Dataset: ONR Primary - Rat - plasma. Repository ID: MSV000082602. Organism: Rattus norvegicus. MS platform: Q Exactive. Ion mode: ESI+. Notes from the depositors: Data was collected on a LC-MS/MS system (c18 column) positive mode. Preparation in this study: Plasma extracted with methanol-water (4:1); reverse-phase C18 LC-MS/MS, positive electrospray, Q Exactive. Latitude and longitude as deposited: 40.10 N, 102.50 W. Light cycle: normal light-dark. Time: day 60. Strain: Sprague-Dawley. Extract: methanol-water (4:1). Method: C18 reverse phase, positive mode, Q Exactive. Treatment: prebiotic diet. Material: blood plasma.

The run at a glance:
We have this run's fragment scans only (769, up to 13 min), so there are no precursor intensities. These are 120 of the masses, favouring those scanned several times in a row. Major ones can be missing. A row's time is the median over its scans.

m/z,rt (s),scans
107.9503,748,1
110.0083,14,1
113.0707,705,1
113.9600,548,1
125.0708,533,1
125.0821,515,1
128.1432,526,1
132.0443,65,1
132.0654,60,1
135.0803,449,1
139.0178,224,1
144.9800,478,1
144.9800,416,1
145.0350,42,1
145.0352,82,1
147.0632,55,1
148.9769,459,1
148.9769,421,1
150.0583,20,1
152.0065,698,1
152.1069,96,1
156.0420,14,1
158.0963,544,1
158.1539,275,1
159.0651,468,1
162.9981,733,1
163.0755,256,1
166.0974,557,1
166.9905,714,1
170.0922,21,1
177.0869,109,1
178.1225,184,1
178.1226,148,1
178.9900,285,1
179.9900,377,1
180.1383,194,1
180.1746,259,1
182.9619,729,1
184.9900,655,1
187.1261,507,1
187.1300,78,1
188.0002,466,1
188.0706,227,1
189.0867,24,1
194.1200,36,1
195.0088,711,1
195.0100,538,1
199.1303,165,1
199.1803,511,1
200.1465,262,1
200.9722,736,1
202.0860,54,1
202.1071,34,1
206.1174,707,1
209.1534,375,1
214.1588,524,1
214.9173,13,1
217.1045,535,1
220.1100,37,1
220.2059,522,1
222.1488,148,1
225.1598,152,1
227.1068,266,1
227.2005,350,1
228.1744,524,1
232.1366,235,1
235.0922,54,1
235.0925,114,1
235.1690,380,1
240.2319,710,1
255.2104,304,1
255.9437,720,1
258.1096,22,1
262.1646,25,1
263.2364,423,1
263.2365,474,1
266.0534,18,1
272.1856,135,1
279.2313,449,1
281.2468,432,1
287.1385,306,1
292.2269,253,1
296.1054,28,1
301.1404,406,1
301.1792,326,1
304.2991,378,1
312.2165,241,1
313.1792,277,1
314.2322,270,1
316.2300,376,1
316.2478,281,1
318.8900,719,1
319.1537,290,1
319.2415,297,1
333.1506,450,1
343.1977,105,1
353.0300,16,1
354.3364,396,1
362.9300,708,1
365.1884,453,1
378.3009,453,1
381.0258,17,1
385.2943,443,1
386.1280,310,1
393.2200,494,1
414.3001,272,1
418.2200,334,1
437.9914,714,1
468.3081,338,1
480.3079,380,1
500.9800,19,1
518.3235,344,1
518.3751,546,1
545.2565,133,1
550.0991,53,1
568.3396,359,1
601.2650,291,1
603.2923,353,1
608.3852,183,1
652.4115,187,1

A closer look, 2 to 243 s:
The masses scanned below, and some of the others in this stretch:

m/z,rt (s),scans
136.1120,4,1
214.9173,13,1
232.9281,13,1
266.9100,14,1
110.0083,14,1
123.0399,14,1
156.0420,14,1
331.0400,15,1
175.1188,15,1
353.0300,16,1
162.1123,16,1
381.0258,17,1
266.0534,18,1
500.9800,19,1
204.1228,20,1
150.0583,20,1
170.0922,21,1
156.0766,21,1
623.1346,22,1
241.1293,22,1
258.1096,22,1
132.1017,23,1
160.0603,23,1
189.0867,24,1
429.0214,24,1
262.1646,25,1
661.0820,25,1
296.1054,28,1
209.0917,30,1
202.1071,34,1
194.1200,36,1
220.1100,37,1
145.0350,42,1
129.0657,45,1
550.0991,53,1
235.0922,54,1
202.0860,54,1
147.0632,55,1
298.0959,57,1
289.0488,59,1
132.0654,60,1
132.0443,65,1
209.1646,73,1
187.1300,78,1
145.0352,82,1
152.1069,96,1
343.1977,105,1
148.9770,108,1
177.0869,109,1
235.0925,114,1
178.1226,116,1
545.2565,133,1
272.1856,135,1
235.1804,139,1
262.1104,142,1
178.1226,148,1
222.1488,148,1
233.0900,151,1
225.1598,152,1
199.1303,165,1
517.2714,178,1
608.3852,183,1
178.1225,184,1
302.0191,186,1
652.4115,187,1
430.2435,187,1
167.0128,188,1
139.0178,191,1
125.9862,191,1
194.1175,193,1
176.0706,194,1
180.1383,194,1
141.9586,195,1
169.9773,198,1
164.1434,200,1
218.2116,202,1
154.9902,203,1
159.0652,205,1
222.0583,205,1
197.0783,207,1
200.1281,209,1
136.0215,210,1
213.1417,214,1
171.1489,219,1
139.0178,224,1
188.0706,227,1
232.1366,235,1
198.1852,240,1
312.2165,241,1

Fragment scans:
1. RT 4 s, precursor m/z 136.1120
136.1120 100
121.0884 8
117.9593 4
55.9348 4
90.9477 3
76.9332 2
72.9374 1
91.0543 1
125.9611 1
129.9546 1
Mass differences fit C2H7N to 91.0543. Best ion formula, uncertain: C9H14N+.

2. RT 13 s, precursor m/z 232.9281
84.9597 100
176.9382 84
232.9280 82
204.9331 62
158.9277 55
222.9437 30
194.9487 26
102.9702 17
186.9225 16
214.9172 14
Likely inorganic or metal-containing ion.

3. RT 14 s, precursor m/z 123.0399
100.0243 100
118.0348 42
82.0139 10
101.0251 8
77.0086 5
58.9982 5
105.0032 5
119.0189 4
Reads as magnesium adduct ion (MgC4H7N2O+).

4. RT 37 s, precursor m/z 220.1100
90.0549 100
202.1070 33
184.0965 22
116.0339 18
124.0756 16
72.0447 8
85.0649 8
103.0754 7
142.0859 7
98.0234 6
By mass alone: 142.0859 C7H12NO2+, 103.0754 C5H11O2+, 90.0549 C3H8NO2+, 85.0649 C5H9O+, 72.0447 C3H6NO+.

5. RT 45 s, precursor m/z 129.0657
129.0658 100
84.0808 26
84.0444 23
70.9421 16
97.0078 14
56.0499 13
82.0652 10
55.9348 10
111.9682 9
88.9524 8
Mass differences fit CH3NO to 84.0444. The ion is C5H9N2O2+.

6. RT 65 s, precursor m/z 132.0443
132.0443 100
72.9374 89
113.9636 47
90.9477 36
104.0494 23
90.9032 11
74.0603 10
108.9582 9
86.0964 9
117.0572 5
Mass differences fit CO to 104.0494. By mass alone: 104.0494 C7H6N+.

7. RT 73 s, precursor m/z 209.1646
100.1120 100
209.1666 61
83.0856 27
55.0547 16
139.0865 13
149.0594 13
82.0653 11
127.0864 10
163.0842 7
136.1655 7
By mass alone: 139.0865 C7H11N2O+, 100.1120 C6H14N+, 83.0856 C6H11+, 82.0653 C5H8N+, 55.0547 C4H7+. Formula candidates: C12H21N2O+ 0.89.

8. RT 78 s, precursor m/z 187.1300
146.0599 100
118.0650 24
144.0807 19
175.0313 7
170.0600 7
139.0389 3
No annotation.

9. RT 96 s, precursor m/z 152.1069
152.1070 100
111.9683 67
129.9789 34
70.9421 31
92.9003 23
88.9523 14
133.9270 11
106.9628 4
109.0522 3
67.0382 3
Likely inorganic or metal-containing ion.

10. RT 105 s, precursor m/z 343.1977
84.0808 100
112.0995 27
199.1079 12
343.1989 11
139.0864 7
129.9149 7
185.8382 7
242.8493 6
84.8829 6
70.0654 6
By mass alone: 139.0864 C7H11N2O+, 84.0808 C5H10N+, 70.0654 C4H8N+. Possible markers: 84.0808 (lysine or pipecolate immonium).

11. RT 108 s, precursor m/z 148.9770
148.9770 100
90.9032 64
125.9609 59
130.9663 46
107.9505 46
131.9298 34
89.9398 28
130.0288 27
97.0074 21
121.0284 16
Likely inorganic or metal-containing ion.

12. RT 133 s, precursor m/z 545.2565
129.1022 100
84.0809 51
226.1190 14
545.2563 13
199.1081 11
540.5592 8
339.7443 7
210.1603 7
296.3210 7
By mass alone: 129.1022 C6H13N2O+, 84.0809 C5H10N+. Possible markers: 84.0809 (lysine or pipecolate immonium).

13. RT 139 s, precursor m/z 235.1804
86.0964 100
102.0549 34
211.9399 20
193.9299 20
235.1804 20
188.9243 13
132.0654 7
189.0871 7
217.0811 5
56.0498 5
Best ion formula, uncertain: C14H23N2O+. The call may need more than this one scan.

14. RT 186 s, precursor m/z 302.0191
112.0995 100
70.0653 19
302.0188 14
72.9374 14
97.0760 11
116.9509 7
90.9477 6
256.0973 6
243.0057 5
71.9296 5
By mass alone: 97.0760 C5H9N2+, 70.0653 C4H8N+. Possible markers: 70.0653 (proline immonium).

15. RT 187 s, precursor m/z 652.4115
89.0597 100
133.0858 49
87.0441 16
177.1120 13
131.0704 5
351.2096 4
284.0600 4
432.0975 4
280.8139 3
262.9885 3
Likely HO-PEG14-OH, OCCOCCOCCOCCOCCOCCOCCOCCOCCOCCOCCOCCOCCOCCO (C28H58O15, [M+NH4]+). Likely class: Organooxygen compounds.
Chance of each structure for C28H58O15 [M+NH4]+:
  HO-PEG14-OH, OCCOCCOCCOCCOCCOCCOCCOCCOCCOCCOCCOCCOCCOCCO 85%
  other 15%

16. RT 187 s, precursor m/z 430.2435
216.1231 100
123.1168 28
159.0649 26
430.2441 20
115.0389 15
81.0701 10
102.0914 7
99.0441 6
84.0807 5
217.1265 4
Likely COC(=O)CCC(=O)OCCN1C(C)(C)CC(OC(=O)CCC(=O)OC)CC1(C)C (C21H35NO8, [M+H]+). Likely class: Carboxylic acids and derivatives.
Chance of each structure for C21H35NO8 [M+H]+:
  COC(=O)CCC(=O)OCCN1C(C)(C)CC(OC(=O)CCC(=O)OC)CC1(C)C 78%
  other 22%

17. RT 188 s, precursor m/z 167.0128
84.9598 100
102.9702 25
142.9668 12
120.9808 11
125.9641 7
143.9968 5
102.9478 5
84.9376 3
Likely inorganic or metal-containing ion.

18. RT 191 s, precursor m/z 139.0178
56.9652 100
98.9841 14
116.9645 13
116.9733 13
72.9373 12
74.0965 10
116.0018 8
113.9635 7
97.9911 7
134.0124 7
Likely inorganic or metal-containing ion.

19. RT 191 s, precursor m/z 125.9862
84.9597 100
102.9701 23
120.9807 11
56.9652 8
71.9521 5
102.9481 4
Reads as calcium adduct ion (CaC3H4NO2+).

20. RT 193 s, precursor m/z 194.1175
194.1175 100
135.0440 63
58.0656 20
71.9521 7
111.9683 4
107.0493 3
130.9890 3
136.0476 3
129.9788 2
Mass differences fit C3H9N to 135.0440. Tentatively (4-carboxyphenyl)methyl-trimethylazanium, C[N+](C)(C)Cc1ccc(C(=O)O)cc1 or a related isomer (C11H16NO2, [M]+).
Chance of each structure for C11H16NO2 [M]+:
  (4-carboxyphenyl)methyl-trimethylazanium, C[N+](C)(C)Cc1ccc(C(=O)O)cc1 41%
  (3-carboxyphenyl)methyl-trimethylazanium, C[N+](C)(C)Cc1cccc(C(=O)O)c1 6%
  other 53%

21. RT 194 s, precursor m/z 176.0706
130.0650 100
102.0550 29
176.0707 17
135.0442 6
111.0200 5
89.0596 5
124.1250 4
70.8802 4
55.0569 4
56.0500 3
Mass differences fit CH2O2 to 130.0650. [M+H]+ of C10H9NO2; best candidate, uncertain: Indole-3-acetic acid, O=C(O)Cc1c[nH]c2ccccc12. Likely class: Indoles and derivatives.
Chance of each structure for C10H9NO2 [M+H]+:
  Indole-3-acetic acid, O=C(O)Cc1c[nH]c2ccccc12 58%
  other 42%

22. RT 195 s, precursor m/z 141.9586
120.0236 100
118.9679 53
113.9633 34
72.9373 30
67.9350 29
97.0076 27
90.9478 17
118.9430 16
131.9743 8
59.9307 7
Likely inorganic or metal-containing ion.

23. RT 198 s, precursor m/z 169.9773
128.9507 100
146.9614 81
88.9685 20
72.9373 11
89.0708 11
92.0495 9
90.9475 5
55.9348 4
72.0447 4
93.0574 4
Likely inorganic or metal-containing ion.

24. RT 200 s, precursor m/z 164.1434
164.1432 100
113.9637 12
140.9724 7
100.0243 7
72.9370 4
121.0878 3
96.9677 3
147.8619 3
Best ion formula, uncertain: C11H18N+. This scan alone may not settle the call.

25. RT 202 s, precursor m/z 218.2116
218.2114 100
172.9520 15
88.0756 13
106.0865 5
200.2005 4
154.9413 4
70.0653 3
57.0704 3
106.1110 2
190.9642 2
Mass differences fit H2O to 200.2005. The ion is C12H28NO2+. Likely class: Fatty Acyls.

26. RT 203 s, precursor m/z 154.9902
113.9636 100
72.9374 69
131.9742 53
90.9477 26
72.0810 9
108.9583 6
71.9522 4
Likely inorganic or metal-containing ion.

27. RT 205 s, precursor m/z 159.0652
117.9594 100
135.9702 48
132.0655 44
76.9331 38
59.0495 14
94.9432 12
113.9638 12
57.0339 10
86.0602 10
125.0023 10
Best ion formula, uncertain: C7H11O4+. This scan alone may not settle the call. Much of the strong signal is not assigned to this ion.

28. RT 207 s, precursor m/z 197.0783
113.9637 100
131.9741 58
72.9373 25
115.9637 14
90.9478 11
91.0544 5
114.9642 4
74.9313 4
Likely inorganic or metal-containing ion.

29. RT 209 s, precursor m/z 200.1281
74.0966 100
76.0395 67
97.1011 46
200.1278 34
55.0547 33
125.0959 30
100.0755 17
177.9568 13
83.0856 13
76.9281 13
Mass differences fit C2H5NO2 to 125.0959. Best ion formula, uncertain: C10H18NO3+. The call may need more than this one scan.

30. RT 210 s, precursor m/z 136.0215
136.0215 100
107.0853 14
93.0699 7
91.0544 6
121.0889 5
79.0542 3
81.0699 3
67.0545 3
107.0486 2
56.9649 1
Best ion formula, uncertain: C7H6NS+.

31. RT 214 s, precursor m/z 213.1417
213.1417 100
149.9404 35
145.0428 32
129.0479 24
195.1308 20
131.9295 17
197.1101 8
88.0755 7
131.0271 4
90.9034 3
Mass differences fit H2O to 195.1308.

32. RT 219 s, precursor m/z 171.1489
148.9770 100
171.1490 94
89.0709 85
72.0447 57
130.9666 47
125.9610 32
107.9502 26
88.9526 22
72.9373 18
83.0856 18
Best ion formula, uncertain: C9H19N2O+.

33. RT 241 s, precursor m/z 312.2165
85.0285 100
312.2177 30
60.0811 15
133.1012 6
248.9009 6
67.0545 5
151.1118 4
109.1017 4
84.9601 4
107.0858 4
Best ion formula, uncertain: C17H30NO4+.

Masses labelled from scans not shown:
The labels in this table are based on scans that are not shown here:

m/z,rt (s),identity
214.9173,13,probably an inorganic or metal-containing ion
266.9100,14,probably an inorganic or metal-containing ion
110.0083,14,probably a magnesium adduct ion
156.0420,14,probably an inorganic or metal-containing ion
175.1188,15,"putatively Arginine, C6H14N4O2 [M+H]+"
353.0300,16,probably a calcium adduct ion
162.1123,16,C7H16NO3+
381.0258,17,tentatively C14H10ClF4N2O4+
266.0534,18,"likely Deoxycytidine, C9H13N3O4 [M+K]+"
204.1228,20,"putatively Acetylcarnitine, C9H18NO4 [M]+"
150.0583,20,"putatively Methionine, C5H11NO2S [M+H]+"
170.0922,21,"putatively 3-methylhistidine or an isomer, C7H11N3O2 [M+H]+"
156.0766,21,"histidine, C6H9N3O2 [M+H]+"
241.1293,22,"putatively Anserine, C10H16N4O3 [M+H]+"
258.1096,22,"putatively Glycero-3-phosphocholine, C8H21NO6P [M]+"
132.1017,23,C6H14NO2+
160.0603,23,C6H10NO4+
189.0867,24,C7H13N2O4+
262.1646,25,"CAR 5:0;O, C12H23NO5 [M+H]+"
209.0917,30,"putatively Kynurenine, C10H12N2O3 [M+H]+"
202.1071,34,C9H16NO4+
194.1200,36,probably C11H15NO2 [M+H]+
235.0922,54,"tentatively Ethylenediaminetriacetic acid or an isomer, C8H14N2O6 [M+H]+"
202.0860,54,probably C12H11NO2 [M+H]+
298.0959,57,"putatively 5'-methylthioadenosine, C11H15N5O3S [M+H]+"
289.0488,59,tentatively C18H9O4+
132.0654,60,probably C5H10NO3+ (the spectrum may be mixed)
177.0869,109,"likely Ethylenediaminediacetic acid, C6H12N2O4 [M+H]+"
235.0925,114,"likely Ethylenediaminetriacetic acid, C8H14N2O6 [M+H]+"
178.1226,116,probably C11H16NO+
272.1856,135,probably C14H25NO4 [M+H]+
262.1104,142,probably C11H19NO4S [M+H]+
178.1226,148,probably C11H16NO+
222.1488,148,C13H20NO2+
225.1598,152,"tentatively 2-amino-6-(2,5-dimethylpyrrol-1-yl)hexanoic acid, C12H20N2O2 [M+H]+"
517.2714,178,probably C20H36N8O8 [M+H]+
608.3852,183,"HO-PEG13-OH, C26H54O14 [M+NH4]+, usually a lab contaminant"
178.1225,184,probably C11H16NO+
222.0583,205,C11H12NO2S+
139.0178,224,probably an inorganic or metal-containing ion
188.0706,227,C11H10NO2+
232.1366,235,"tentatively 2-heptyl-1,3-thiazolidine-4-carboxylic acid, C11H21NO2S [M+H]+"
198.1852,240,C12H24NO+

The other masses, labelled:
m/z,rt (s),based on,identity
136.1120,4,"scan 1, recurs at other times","tentatively C9H14N+ (perhaps background, or a peak's tail)"
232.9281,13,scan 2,probably an inorganic or metal-containing ion
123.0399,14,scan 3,probably a magnesium adduct ion
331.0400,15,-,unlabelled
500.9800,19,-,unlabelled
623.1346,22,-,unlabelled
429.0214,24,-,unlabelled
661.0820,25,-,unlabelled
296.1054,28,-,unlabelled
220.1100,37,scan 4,unlabelled
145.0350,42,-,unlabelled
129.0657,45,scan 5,probably C5H9N2O2+
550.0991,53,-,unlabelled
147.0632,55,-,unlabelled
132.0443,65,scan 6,unlabelled
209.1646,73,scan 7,unlabelled
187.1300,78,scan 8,unlabelled
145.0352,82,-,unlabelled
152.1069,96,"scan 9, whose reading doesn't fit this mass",unlabelled
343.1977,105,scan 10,unlabelled
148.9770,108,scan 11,probably an inorganic or metal-containing ion
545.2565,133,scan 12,unlabelled
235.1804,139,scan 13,tentatively C14H23N2O+
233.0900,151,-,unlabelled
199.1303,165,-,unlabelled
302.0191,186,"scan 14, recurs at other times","unlabelled (perhaps background, or a peak's tail)"
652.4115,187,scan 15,"likely HO-PEG14-OH, C28H58O15 [M+NH4]+, usually a lab contaminant"
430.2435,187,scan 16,"likely COC(=O)CCC(=O)OCCN1C(C)(C)CC(OC(=O)CCC(=O)OC)CC1(C)C, C21H35NO8 [M+H]+, usually a lab contaminant"
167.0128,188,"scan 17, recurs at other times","probably an inorganic or metal-containing ion (perhaps background, or a peak's tail)"
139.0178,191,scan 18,probably an inorganic or metal-containing ion
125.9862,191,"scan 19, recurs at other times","probably a calcium adduct ion (perhaps background, or a peak's tail)"
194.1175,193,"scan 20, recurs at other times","tentatively (4-carboxyphenyl)methyl-trimethylazanium or an isomer, C11H16NO2 [M]+, usually a lab contaminant (perhaps background, or a peak's tail)"
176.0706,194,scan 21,"tentatively Indole-3-acetic acid, C10H9NO2 [M+H]+"
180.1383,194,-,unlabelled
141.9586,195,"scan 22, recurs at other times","probably an inorganic or metal-containing ion (perhaps background, or a peak's tail)"
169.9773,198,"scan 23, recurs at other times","probably an inorganic or metal-containing ion (perhaps background, or a peak's tail)"
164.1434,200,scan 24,tentatively C11H18N+
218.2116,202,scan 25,C12H28NO2+
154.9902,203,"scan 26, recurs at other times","probably an inorganic or metal-containing ion (perhaps background, or a peak's tail)"
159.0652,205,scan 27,tentatively C7H11O4+ (the spectrum may be mixed)
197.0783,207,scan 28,probably an inorganic or metal-containing ion
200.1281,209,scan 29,tentatively C10H18NO3+
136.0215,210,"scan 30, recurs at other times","tentatively C7H6NS+ (perhaps background, or a peak's tail)"
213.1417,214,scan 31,unlabelled
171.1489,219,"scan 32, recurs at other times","tentatively C9H19N2O+ (perhaps background, or a peak's tail)"
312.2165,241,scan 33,tentatively C17H30NO4+